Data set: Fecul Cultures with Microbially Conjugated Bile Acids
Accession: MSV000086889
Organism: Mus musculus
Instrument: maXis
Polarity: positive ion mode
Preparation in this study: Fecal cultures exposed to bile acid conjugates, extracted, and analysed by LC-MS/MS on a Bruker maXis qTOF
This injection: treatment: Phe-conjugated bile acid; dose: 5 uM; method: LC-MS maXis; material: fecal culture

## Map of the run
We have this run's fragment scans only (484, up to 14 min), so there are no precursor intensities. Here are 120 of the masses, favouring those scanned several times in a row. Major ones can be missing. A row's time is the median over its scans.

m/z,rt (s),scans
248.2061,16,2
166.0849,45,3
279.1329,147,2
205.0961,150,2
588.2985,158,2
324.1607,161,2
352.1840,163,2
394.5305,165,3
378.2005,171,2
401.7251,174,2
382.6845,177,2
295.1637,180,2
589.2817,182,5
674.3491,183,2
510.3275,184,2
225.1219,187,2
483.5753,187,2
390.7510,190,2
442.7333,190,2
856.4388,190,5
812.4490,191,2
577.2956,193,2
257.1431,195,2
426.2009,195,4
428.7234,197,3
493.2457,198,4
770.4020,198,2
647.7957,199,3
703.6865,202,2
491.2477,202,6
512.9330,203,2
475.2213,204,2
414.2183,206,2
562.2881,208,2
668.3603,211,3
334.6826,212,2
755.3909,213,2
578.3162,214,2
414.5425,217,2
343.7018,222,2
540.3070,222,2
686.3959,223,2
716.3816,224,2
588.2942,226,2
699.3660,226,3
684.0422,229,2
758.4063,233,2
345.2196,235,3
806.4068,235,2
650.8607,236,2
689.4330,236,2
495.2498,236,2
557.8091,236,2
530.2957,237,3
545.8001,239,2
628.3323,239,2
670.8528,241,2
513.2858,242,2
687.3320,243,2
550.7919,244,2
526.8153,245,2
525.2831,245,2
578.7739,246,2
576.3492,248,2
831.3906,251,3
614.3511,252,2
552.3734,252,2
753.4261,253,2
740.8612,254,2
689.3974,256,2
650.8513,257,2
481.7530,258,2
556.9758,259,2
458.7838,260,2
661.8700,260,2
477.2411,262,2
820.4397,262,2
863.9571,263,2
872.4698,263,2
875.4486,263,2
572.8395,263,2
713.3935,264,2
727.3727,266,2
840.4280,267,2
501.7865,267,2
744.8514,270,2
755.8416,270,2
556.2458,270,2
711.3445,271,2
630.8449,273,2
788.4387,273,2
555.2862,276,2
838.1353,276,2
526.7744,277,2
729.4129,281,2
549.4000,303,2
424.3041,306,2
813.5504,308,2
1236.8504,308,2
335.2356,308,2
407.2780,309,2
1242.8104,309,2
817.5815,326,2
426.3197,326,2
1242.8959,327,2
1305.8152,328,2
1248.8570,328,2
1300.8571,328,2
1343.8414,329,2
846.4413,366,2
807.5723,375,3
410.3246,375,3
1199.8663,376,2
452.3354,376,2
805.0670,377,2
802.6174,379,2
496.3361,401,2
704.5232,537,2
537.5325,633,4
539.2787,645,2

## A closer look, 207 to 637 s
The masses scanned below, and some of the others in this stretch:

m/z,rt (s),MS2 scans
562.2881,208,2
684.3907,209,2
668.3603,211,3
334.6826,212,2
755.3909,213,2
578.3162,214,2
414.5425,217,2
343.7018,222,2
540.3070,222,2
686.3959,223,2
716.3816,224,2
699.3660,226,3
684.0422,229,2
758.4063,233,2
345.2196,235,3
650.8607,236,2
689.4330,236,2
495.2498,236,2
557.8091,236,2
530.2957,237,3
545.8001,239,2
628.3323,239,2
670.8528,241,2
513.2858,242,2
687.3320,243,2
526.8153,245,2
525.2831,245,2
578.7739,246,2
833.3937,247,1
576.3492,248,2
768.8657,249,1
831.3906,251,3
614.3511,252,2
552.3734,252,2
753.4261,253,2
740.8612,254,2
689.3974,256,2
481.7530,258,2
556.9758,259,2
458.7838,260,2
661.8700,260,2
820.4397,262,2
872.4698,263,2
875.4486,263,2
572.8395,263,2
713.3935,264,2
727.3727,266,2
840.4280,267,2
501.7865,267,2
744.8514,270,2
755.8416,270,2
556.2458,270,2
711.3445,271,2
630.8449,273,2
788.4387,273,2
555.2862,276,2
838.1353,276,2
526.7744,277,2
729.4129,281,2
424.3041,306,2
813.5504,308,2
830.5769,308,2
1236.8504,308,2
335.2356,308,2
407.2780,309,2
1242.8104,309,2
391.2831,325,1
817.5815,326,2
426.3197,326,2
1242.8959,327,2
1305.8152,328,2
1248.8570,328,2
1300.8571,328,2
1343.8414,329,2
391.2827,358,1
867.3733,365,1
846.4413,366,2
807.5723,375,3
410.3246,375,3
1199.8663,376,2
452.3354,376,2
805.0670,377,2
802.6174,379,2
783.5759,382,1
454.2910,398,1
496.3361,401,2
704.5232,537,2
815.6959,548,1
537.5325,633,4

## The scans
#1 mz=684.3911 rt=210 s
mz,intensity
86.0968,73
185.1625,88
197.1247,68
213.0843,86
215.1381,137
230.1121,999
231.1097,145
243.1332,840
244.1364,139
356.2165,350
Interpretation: C31H54N7O10+; most likely C31H53N7O10 as [M+H]+. No structure assigned. Likely class: Carboxylic acids and derivatives.
Assigned peaks: m/z 215.1381 C10H19N2O3+ | m/z 213.0843 C9H13N2O4+ | m/z 185.1625 C10H21N2O+ | m/z 86.0968 C5H12N+

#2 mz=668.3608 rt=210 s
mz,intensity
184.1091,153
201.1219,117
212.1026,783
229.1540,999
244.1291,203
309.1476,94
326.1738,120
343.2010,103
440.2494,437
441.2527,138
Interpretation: C30H50N7O10+; most likely C30H49N7O10 as [M+H]+. No structure assigned. Likely class: Peptidomimetics.
Assigned peaks: m/z 229.1540 C11H21N2O3+ | m/z 201.1219 C9H17N2O3+

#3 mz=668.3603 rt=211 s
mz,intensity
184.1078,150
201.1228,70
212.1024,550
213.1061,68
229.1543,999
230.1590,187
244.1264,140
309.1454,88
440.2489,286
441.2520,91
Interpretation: C30H50N7O10+; most likely C30H49N7O10 as [M+H]+. No structure assigned. Likely class: Peptidomimetics.
Assigned peaks: m/z 244.1264 C10H18N3O4+ | m/z 229.1543 C11H21N2O3+ | m/z 201.1228 C9H17N2O3+

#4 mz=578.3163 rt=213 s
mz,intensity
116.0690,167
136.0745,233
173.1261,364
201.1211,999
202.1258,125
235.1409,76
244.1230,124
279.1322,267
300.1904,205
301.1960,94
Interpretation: C28H44N5O8+; most likely C28H43N5O8 as [M+H]+. No structure assigned.
Assigned peaks: m/z 300.1904 C14H26N3O4+ | m/z 279.1322 C14H19N2O4+ | m/z 244.1230 C5H18N5O6+ | m/z 201.1211 C9H17N2O3+ | m/z 173.1261 C8H17N2O2+ | m/z 136.0745 C8H10NO+ | m/z 116.0690 C5H10NO2+

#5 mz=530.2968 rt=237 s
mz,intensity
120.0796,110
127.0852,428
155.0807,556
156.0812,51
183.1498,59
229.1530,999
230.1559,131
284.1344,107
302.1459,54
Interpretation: C27H40N5O6+; most likely C27H39N5O6 as [M+H]+. No structure assigned.
Assigned peaks: m/z 302.1459 C16H20N3O3+ | m/z 229.1530 C11H21N2O3+ | m/z 155.0807 C7H11N2O2+ | m/z 127.0852 C6H11N2O+ | m/z 120.0796 C8H10N+
Possible structures for C27H39N5O6 [M+H]+ (probability): CCC(C)C(NC(=O)C1CCCN1C(=O)C(Cc1ccccc1)NC(=O)C1CCCN1C(=O)CN)C(=O)O 0.49 | CC(C)CC(NC(=O)C1CCCN1C(=O)C(Cc1ccccc1)NC(=O)C1CCCN1C(=O)CN)C(=O)O 0.21 | not listed 0.30

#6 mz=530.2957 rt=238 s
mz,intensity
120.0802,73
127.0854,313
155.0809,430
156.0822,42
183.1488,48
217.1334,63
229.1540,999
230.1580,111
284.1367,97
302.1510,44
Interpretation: C27H40N5O6+; most likely C27H39N5O6 as [M+H]+. No structure assigned. Likely class: Polypeptides.
Assigned peaks: m/z 284.1367 C16H18N3O2+ | m/z 229.1540 C11H21N2O3+ | m/z 217.1334 C13H17N2O+ | m/z 183.1488 C10H19N2O+ | m/z 155.0809 C7H11N2O2+ | m/z 127.0854 C6H11N2O+ | m/z 120.0802 C8H10N+
Possible structures for C27H39N5O6 [M+H]+ (probability): CCC(C)C(NC(=O)C1CCCN1C(=O)C(Cc1ccccc1)NC(=O)C1CCCN1C(=O)CN)C(=O)O 0.49 | CC(C)CC(NC(=O)C1CCCN1C(=O)C(Cc1ccccc1)NC(=O)C1CCCN1C(=O)CN)C(=O)O 0.21 | not listed 0.30

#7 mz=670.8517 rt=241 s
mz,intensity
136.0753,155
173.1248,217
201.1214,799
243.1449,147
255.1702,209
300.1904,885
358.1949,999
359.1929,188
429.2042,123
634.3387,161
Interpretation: Small ions: 136.0753 C8H10NO+. Commonly read as 136.0753 (tyrosine immonium), though other structures fit.

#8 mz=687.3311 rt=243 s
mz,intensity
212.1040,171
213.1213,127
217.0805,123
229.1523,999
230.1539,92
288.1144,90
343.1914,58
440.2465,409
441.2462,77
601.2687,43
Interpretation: Ranked ion formulas (unconfirmed): C32H51N2O14+, score 0.10.

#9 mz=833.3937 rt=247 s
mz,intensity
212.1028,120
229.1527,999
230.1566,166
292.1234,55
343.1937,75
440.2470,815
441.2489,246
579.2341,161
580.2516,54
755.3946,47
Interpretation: Tentative composition C43H55N6O11+. What was isolated is the M+2 isotope of that ion.

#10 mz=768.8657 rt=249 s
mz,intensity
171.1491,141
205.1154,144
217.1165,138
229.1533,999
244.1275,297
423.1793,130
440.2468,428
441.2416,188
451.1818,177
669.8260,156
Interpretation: Small ions: 171.1491 C9H19N2O+.

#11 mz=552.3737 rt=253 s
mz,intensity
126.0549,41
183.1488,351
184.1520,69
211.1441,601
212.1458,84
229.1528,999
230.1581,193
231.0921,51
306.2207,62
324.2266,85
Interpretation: C28H50N5O6+; most likely C28H49N5O6 as [M+H]+. No structure assigned.
Assigned peaks: m/z 324.2266 C17H30N3O3+ | m/z 229.1528 C11H21N2O3+ | m/z 183.1488 C10H19N2O+ | m/z 126.0549 C6H8NO2+
Possible structures for C28H49N5O6 [M+H]+ (probability): CC(C)CC(N)C(=O)N1CCCC1C(=O)NC(CC(C)C)C(=O)N1CCCC1C(=O)NC(CC(C)C)C(=O)O 0.33 | CCC(C)C(N)C(=O)N1CCCC1C(=O)NC(C(=O)N1CCCC1C(=O)NC(C(=O)O)C(C)CC)C(C)CC (in silico) 0.10 | not listed 0.57

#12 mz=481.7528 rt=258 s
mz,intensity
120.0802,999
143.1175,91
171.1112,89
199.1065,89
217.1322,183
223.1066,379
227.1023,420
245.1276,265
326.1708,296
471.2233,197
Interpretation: Small ions: 143.1175 C7H15N2O+, 120.0802 C8H10N+. Commonly read as 120.0802 (phenylalanine immonium), though other structures fit.

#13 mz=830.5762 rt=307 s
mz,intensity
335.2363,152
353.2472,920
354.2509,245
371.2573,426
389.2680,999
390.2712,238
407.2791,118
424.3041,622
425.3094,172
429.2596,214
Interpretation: [2M+NH4]+ of C24H38O5, probably 3-alpha-7-beta-12-keto, CC(CCC(=O)O)C1CCC2C3C(O)CC4CC(O)CCC4(C)C3CC(=O)C12C. Likely class: Steroids and steroid derivatives. Another ion of the same compound would help confirm this.
Assigned peaks: m/z 429.2596 C26H37O5+ | m/z 424.3041 C24H42NO5+ | m/z 407.2791 C27H37NO2+• | m/z 353.2472 C24H33O2+ | m/z 335.2363 C24H31O+

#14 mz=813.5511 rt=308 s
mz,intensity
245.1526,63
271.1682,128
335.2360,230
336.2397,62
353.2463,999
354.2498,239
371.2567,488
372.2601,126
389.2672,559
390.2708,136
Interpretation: Comes out with scan 13, and together they fit one molecule, C24H38O5, as [2M+NH4]+ there and [2M+H]+ here. The ion is then C48H77O10+.
Assigned peaks: m/z 389.2672 C24H37O4+ | m/z 371.2567 C24H35O3+ | m/z 353.2463 C24H33O2+ | m/z 335.2360 C24H31O+ | m/z 271.1682 C18H23O2+ | m/z 245.1526 C16H21O2+

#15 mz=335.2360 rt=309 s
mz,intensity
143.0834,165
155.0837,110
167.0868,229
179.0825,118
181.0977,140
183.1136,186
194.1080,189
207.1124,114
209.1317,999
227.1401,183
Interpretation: Ion formula C24H31O+; adduct and structure open. Possibly formed in the source.
Assigned peaks: m/z 227.1401 C16H19O+ (loss of C8H12) | m/z 209.1317 C16H17+ (loss of C8H14O) | m/z 194.1080 C15H14+• | m/z 155.0837 C12H11+ (loss of C12H20O) | m/z 143.0834 C11H11+ (loss of C13H20O)

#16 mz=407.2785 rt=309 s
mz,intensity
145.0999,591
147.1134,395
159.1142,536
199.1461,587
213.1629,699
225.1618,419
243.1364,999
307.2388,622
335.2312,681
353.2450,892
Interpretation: Comes out with scan 13, and the two masses fit one molecule, C24H38O5, as [2M+NH4]+ there and [M+H]+ here. [M+H]+ of C24H38O5. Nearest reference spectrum 3-alpha-7-beta-12-keto, C1CC2(C)C(CC1O)CC(O)C1C2CC(=O)C2(C)C(C(C)CCC(=O)O)CCC12; the fit is partial, so an isomer is as likely. Belongs to Lipids and lipid-like molecules / Steroids and steroid derivatives.
Assigned peaks: m/z 353.2450 C24H33O2+ (loss of 3 H2O) | m/z 307.2388 C23H31+ | m/z 213.1629 C16H21+ (loss of C8H18O5) | m/z 199.1461 C15H19+ | m/z 145.0999 C11H13+

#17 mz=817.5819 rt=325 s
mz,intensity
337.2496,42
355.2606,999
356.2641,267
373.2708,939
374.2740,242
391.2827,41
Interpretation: Ion formula C48H81O10+; adduct and structure open. Likely class: Steroids and steroid derivatives.
Assigned peaks: m/z 391.2827 C24H39O4+ | m/z 373.2708 C24H37O3+ | m/z 355.2606 C24H35O2+ | m/z 337.2496 C24H33O+

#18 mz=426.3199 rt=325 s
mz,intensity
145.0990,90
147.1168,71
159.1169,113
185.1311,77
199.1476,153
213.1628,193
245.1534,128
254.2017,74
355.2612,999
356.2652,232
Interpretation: cholic acid, C24H40O5, [M+NH4]+, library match (level 2). SMILES CC(CCC(=O)O)C1CCC2C3C(O)CC4CC(O)CCC4(C)C3CC(O)C12C. (Steroids and steroid derivatives).
Assigned peaks: m/z 355.2612 C24H35O2+ | m/z 213.1628 C16H21+ | m/z 199.1476 C15H19+ | m/z 185.1311 C14H17+ | m/z 147.1168 C11H15+ | m/z 145.0990 C11H13+

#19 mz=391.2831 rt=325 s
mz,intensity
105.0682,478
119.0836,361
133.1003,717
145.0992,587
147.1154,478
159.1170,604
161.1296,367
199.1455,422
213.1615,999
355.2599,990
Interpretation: Appears at about the same time as scan 18, and the two masses fit one molecule, C24H40O5, as [M+NH4]+ there and [M+H-H2O]+ here. That would make the ion C24H39O4+.
Assigned peaks: m/z 355.2599 C24H35O2+ (loss of 2 H2O) | m/z 213.1615 C16H21+ (loss of C8H18O4) | m/z 199.1455 C15H19+ (loss of C9H20O4) | m/z 147.1154 C11H15+ | m/z 145.0992 C11H13+ | m/z 133.1003 C10H13+ | m/z 119.0836 C9H11+ | m/z 105.0682 C8H9+
Possible structures (probability): CC(CCC(=O)O)C1CCC2C3CC(=O)C4CC(O)CCC4(C)C3CCC12C as [M+H]+ 0.16 | 3beta,7beta-Dihydroxychol-5-en-24-oic Acid, CC(CCC(=O)O)C1CCC2C3C(O)C=C4CC(O)CCC4(C)C3CCC12C as [M+H]+ 0.06 | Muricholic acid, CC(CCC(=O)O)C1CCC2C3C(O)C(O)C4CC(O)CCC4(C)C3CCC12C as [M+H-H2O]+ 0.04 | 12alpha-hydroxy-3-oxo-5beta-cholan-24-oate, CC(CCC(=O)O)C1CCC2C3CCC4CC(=O)CCC4(C)C3CC(O)C12C as [M+H]+ 0.04 | not listed 0.70

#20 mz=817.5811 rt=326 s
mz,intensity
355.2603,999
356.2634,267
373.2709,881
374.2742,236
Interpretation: Elutes with scan 18, and the two masses fit one molecule, C24H40O5, as [M+NH4]+ there and [2M+H]+ here. That would make the ion C48H81O10+.
Assigned peaks: m/z 373.2709 C24H37O3+ | m/z 355.2603 C24H35O2+

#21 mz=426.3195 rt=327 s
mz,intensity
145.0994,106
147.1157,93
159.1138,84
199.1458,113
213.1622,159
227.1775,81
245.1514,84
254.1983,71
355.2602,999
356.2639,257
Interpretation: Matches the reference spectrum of cholic acid. Formula C24H40O5, ion [M+NH4]+, structure CC(CCC(=O)O)C1CCC2C3C(O)CC4CC(O)CCC4(C)C3CC(O)C12C. Class: Lipids and lipid-like molecules > Steroids and steroid derivatives.
Assigned peaks: m/z 355.2602 C24H35O2+ | m/z 227.1775 C17H23+ | m/z 213.1622 C16H21+ | m/z 199.1458 C15H19+ | m/z 147.1157 C11H15+ | m/z 145.0994 C11H13+

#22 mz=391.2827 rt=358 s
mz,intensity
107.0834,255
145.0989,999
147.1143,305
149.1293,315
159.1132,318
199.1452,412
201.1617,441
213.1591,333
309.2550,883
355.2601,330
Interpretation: [M+H]+, C24H38O4, CC(CCC(=O)O)C1CCC2C3CCC4CC(O)CCC4(C)C3CC(=O)C12C, 12-Ketolithocholic acid [level 2].
Assigned peaks: m/z 355.2601 C24H35O2+ (loss of 2 H2O) | m/z 309.2550 C23H33+ | m/z 201.1617 C15H21+ (loss of C9H18O4) | m/z 199.1452 C15H19+ (loss of C9H20O4) | m/z 145.0989 C11H13+ | m/z 107.0834 C8H11+

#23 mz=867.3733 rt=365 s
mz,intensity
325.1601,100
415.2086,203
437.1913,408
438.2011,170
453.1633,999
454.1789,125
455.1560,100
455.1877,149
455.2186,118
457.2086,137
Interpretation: Tentative composition C44H60NaO16+.

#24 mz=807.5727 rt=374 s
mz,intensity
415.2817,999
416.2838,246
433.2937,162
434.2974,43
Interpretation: Ion formula C48H80NaO8+; adduct and structure open. Likely class: Steroids and steroid derivatives.
Assigned peaks: m/z 433.2937 C26H41O5+

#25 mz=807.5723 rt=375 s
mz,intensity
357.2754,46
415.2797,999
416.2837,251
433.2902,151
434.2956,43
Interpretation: Ion formula C48H80NaO8+; adduct and structure open. Likely class: Steroids and steroid derivatives.

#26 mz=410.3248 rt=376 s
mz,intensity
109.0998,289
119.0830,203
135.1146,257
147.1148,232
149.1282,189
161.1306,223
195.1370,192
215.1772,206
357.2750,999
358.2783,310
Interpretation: Deoxycholic acid, CC(CCC(=O)O)C1CCC2C3CCC4CC(O)CCC4(C)C3CC(O)C12C or a close isomer (C24H40O4, [M+NH4]+). Likely class: Steroids and steroid derivatives.
Assigned peaks: m/z 357.2750 C24H37O2+ (loss of 2 H2O + NH3) | m/z 215.1772 C16H23+ | m/z 195.1370 C12H19O2+ | m/z 161.1306 C12H17+ | m/z 147.1148 C11H15+ | m/z 135.1146 C10H15+ | m/z 109.0998 C8H13+

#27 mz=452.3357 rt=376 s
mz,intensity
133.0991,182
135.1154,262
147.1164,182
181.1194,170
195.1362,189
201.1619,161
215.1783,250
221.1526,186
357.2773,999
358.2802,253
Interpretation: Tentatively CC(=O)OC1CCC2(C)C(CCC3C2CC(O)C2(C)C(C(C)CCC(=O)O)CCC32)C1 or a related isomer (C26H42O5, [M+NH4]+). Likely class: Steroids and steroid derivatives.
Assigned peaks: m/z 357.2773 C24H37O2+ | m/z 221.1526 C14H21O2+ | m/z 215.1783 C16H23+ | m/z 201.1619 C15H21+ | m/z 195.1362 C12H19O2+ | m/z 181.1194 C11H17O2+ | m/z 147.1164 C11H15+ | m/z 135.1154 C10H15+ | m/z 133.0991 C10H13+
Possible structures for C26H42O5 [M+NH4]+ (probability): CC(=O)OC1CCC2(C)C(CCC3C2CC(O)C2(C)C(C(C)CCC(=O)O)CCC32)C1 0.30 | CC(=O)OC1CC2C(CCC3CC(O)CCC32C)C2CCC(C(C)CCC(=O)O)C12C 0.13 | CC(=O)OC1CCC2(C)C(C1)CC(O)C1C2CCC2(C)C(C(C)CCC(=O)O)CCC12 0.10 | CC(=O)OC1CC2CC(O)CCC2(C)C2CCC3(C)C(C(C)CCC(=O)O)CCC3C12 0.05 | CC(=O)OC1CCC2(C)C3CCC4(C)C(C(C)CCC(=O)O)CCC4C3CCC2(O)C1 0.05 | not listed 0.37

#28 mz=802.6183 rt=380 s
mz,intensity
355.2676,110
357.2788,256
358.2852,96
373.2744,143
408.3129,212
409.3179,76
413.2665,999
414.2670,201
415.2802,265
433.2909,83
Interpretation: Comes out with scan 26, and the two masses fit one molecule, C24H40O4, as [M+NH4]+ there and [2M+NH4]+ here. So this ion is probably C48H84NO8+.
Assigned peaks: m/z 433.2909 C26H41O5+ | m/z 415.2802 C26H39O4+ | m/z 413.2665 C26H37O4+ | m/z 373.2744 C27H35N+•

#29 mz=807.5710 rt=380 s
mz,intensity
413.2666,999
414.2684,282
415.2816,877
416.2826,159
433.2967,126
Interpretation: Elutes with scan 26, and together they fit one molecule, C24H40O4, as [M+NH4]+ there and [2M+Na]+ here. The ion is then C48H80NaO8+.
Assigned peaks: m/z 413.2666 C26H37O4+

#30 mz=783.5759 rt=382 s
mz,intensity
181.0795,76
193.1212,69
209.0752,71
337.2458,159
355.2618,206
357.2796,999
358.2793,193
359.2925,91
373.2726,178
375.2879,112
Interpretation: Ion formula C48H79O8+; adduct and structure open.

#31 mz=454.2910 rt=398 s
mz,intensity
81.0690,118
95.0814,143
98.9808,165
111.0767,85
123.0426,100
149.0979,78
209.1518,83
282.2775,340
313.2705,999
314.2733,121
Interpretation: lysophosphatidylethanolamine; LPE 16:0; C21H44NO7P; [M+H]+.
Assigned peaks: m/z 313.2705 C19H37O3+ (loss of C2H8NO4P) | m/z 282.2775 C18H36NO+ (loss of C3H9O6P) | m/z 209.1518 C13H21O2+ | m/z 123.0426 C7H7O2+ | m/z 81.0690 C6H9+

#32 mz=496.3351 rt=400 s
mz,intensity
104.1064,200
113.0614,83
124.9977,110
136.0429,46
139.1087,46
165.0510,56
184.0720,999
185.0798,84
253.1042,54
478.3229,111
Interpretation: LPC 16:0, C24H50NO7P, [M+H]+; lysophosphatidylcholine by its class-specific fragments.
Assigned peaks: m/z 478.3229 C24H49NO6P+ (loss of H2O) | m/z 185.0798 C9H13O4+ | m/z 184.0720 C5H15NO4P+ | m/z 124.9977 C2H6O4P+ | m/z 104.1064 C5H14NO+

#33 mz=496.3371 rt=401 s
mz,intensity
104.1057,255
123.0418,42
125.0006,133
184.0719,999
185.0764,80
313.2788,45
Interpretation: Fragments are those of a lysophosphatidylcholine. Mass fits LPC 16:0, C24H50NO7P, as [M+H]+. Branching and the place of the chain on the backbone are not determined.
Assigned peaks: m/z 184.0719 C5H15NO4P+ | m/z 104.1057 C5H14NO+

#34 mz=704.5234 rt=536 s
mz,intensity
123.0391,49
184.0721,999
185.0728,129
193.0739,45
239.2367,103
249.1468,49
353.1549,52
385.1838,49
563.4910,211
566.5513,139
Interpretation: Level 3: PC 30:1 | C38H74NO8P | [M+H]+.
Assigned peaks: m/z 249.1468 C15H21O3+ | m/z 239.2367 C16H31O+ | m/z 184.0721 C5H15NO4P+

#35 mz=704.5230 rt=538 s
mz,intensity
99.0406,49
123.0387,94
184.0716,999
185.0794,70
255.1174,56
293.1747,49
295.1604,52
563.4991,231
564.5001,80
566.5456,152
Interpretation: Tentative composition C38H75NO8P+.
Assigned peaks: m/z 566.5456 C36H72NO3+ (loss of C2H3O5P) | m/z 563.4991 C36H67O4+ (loss of C2H8NO4P) | m/z 185.0794 C9H13O4+ | m/z 184.0716 C5H15NO4P+

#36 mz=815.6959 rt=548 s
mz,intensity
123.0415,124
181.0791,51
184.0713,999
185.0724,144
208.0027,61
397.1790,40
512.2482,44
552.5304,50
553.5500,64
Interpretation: Lipid: SM 42:1;O2 (C47H95N2O6P, [M+H]+).
Assigned peaks: m/z 552.5304 C35H70NO3+ | m/z 184.0713 C5H15NO4P+

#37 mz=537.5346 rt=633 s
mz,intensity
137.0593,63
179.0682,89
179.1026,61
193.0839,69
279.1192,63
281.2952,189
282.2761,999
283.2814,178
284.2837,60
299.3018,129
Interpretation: Tentative composition C34H69N2O2+.
Assigned peaks: m/z 299.3018 C18H39N2O+ | m/z 282.2761 C18H36NO+ | m/z 137.0593 C8H9O2+
Possible structures for C34H68N2O2 [M+H]+ (probability): N-[2-(hexadecanoylamino)ethyl]hexadecanamide, CCCCCCCCCCCCCCCC(=O)NCCNC(=O)CCCCCCCCCCCCCCC 0.37 | not listed 0.63

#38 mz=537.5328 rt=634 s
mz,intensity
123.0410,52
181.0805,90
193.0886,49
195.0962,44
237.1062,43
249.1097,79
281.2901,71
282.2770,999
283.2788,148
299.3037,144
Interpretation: Tentative composition C34H69N2O2+. Likely class: Fatty Acyls.
Assigned peaks: m/z 299.3037 C18H39N2O+ | m/z 282.2770 C18H36NO+
Possible structures for C34H68N2O2 [M+H]+ (probability): N-[2-(hexadecanoylamino)ethyl]hexadecanamide, CCCCCCCCCCCCCCCC(=O)NCCNC(=O)CCCCCCCCCCCCCCC 0.40 | 2-hexyl-N-[2-(2-hexyldecanoylamino)ethyl]decanamide, CCCCCCCCC(CCCCCC)C(=O)NCCNC(=O)C(CCCCCC)CCCCCCCC 0.03 | not listed 0.57

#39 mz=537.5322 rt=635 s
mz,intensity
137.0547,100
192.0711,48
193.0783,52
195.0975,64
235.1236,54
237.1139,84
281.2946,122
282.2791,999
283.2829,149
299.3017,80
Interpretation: C34H69N2O2+; most likely C34H68N2O2 as [M+H]+. No structure assigned. A better scan would help confirm this.
Assigned peaks: m/z 299.3017 C18H39N2O+ | m/z 282.2791 C18H36NO+ | m/z 281.2946 C18H37N2+
Possible structures for C34H68N2O2 [M+H]+ (probability): N-[2-(hexadecanoylamino)ethyl]hexadecanamide, CCCCCCCCCCCCCCCC(=O)NCCNC(=O)CCCCCCCCCCCCCCC 0.25 | not listed 0.75

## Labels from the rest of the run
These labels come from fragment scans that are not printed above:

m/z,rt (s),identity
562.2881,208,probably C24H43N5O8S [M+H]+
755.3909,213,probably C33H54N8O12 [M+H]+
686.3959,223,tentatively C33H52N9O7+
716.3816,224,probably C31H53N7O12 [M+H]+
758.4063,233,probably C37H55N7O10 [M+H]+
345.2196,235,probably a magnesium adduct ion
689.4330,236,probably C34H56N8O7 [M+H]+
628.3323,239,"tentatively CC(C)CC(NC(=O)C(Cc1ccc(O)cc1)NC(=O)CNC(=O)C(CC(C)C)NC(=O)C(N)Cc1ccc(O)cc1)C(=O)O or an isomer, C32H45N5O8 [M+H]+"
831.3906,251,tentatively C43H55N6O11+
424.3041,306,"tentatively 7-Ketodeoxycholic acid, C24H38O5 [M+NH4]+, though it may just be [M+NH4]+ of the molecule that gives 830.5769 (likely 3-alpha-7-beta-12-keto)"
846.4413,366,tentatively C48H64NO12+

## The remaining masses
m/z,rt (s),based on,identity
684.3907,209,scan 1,probably C31H53N7O10 [M+H]+
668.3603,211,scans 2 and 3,probably C30H49N7O10 [M+H]+
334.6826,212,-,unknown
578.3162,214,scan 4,probably C28H43N5O8 [M+H]+
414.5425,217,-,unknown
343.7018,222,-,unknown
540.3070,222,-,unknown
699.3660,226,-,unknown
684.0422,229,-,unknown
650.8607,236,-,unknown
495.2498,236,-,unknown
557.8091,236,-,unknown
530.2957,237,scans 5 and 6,probably C27H39N5O6 [M+H]+
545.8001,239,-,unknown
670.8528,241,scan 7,unknown
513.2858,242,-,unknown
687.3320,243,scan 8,unknown
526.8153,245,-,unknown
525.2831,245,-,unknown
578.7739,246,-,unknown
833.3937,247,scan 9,perhaps an isotope peak of C43H55N6O11+
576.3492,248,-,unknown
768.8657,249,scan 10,unknown
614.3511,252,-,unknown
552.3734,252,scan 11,probably C28H49N5O6 [M+H]+
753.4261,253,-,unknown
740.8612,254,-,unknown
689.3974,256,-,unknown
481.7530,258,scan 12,unknown
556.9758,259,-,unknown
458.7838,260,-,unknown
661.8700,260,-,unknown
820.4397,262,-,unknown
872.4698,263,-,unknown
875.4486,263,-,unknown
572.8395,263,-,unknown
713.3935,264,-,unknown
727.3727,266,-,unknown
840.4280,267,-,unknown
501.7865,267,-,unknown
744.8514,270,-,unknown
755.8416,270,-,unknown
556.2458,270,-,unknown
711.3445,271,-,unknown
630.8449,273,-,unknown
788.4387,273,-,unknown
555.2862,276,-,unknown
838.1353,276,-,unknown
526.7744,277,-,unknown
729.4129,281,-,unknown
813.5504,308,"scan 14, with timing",probably [2M+H]+ of the molecule that gives 830.5769 (likely 3-alpha-7-beta-12-keto)
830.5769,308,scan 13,"likely 3-alpha-7-beta-12-keto, C24H38O5 [2M+NH4]+"
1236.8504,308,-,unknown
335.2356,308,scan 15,C24H31O+
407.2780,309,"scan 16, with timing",probably [M+H]+ of the molecule that gives 830.5769 (likely 3-alpha-7-beta-12-keto)
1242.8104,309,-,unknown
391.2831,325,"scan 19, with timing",probably [M+H-H2O]+ of the molecule that gives 426.3197 (putatively cholic acid)
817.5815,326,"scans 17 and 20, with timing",probably [2M+H]+ of the molecule that gives 426.3197 (putatively cholic acid)
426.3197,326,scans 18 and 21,"putatively cholic acid, C24H40O5 [M+NH4]+"
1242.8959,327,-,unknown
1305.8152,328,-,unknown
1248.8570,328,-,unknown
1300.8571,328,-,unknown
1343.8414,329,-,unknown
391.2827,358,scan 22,"putatively 12-Ketolithocholic acid, C24H38O4 [M+H]+"
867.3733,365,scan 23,tentatively C44H60NaO16+
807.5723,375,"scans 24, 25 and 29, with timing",probably [2M+Na]+ of the molecule that gives 410.3246 (Deoxycholic acid or an isomer)
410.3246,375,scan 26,"Deoxycholic acid or an isomer, C24H40O4 [M+NH4]+"
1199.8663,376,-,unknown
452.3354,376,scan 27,"tentatively CC(=O)OC1CCC2(C)C(CCC3C2CC(O)C2(C)C(C(C)CCC(=O)O)CCC32)C1 or an isomer, C26H42O5 [M+NH4]+"
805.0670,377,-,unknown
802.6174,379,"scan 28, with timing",probably [2M+NH4]+ of the molecule that gives 410.3246 (Deoxycholic acid or an isomer)
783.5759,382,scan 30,probably C48H79O8+
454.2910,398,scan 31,"LPE 16:0, C21H44NO7P [M+H]+"
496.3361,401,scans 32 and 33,"LPC 16:0, C24H50NO7P [M+H]+"
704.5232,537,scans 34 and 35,"PC 30:1, C38H74NO8P [M+H]+"
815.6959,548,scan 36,"SM 42:1;O2, C47H95N2O6P [M+H]+"
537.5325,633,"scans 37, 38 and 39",probably C34H68N2O2 [M+H]+

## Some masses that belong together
- At 308 s, 3 masses probably come from one molecule, likely 3-alpha-7-beta-12-keto (C24H38O5): 830.5769 [2M+NH4]+, 407.2780 [M+H]+ and 813.5504 [2M+H]+.
- At 326 s, 3 masses probably come from one molecule, putatively cholic acid (C24H40O5): 426.3197 [M+NH4]+, 391.2831 [M+H-H2O]+ and 817.5815 [2M+H]+.
- At 375 s, 3 masses probably come from one molecule, Deoxycholic acid or an isomer (C24H40O4): 410.3246 [M+NH4]+, 807.5723 [2M+Na]+ and 802.6174 [2M+NH4]+.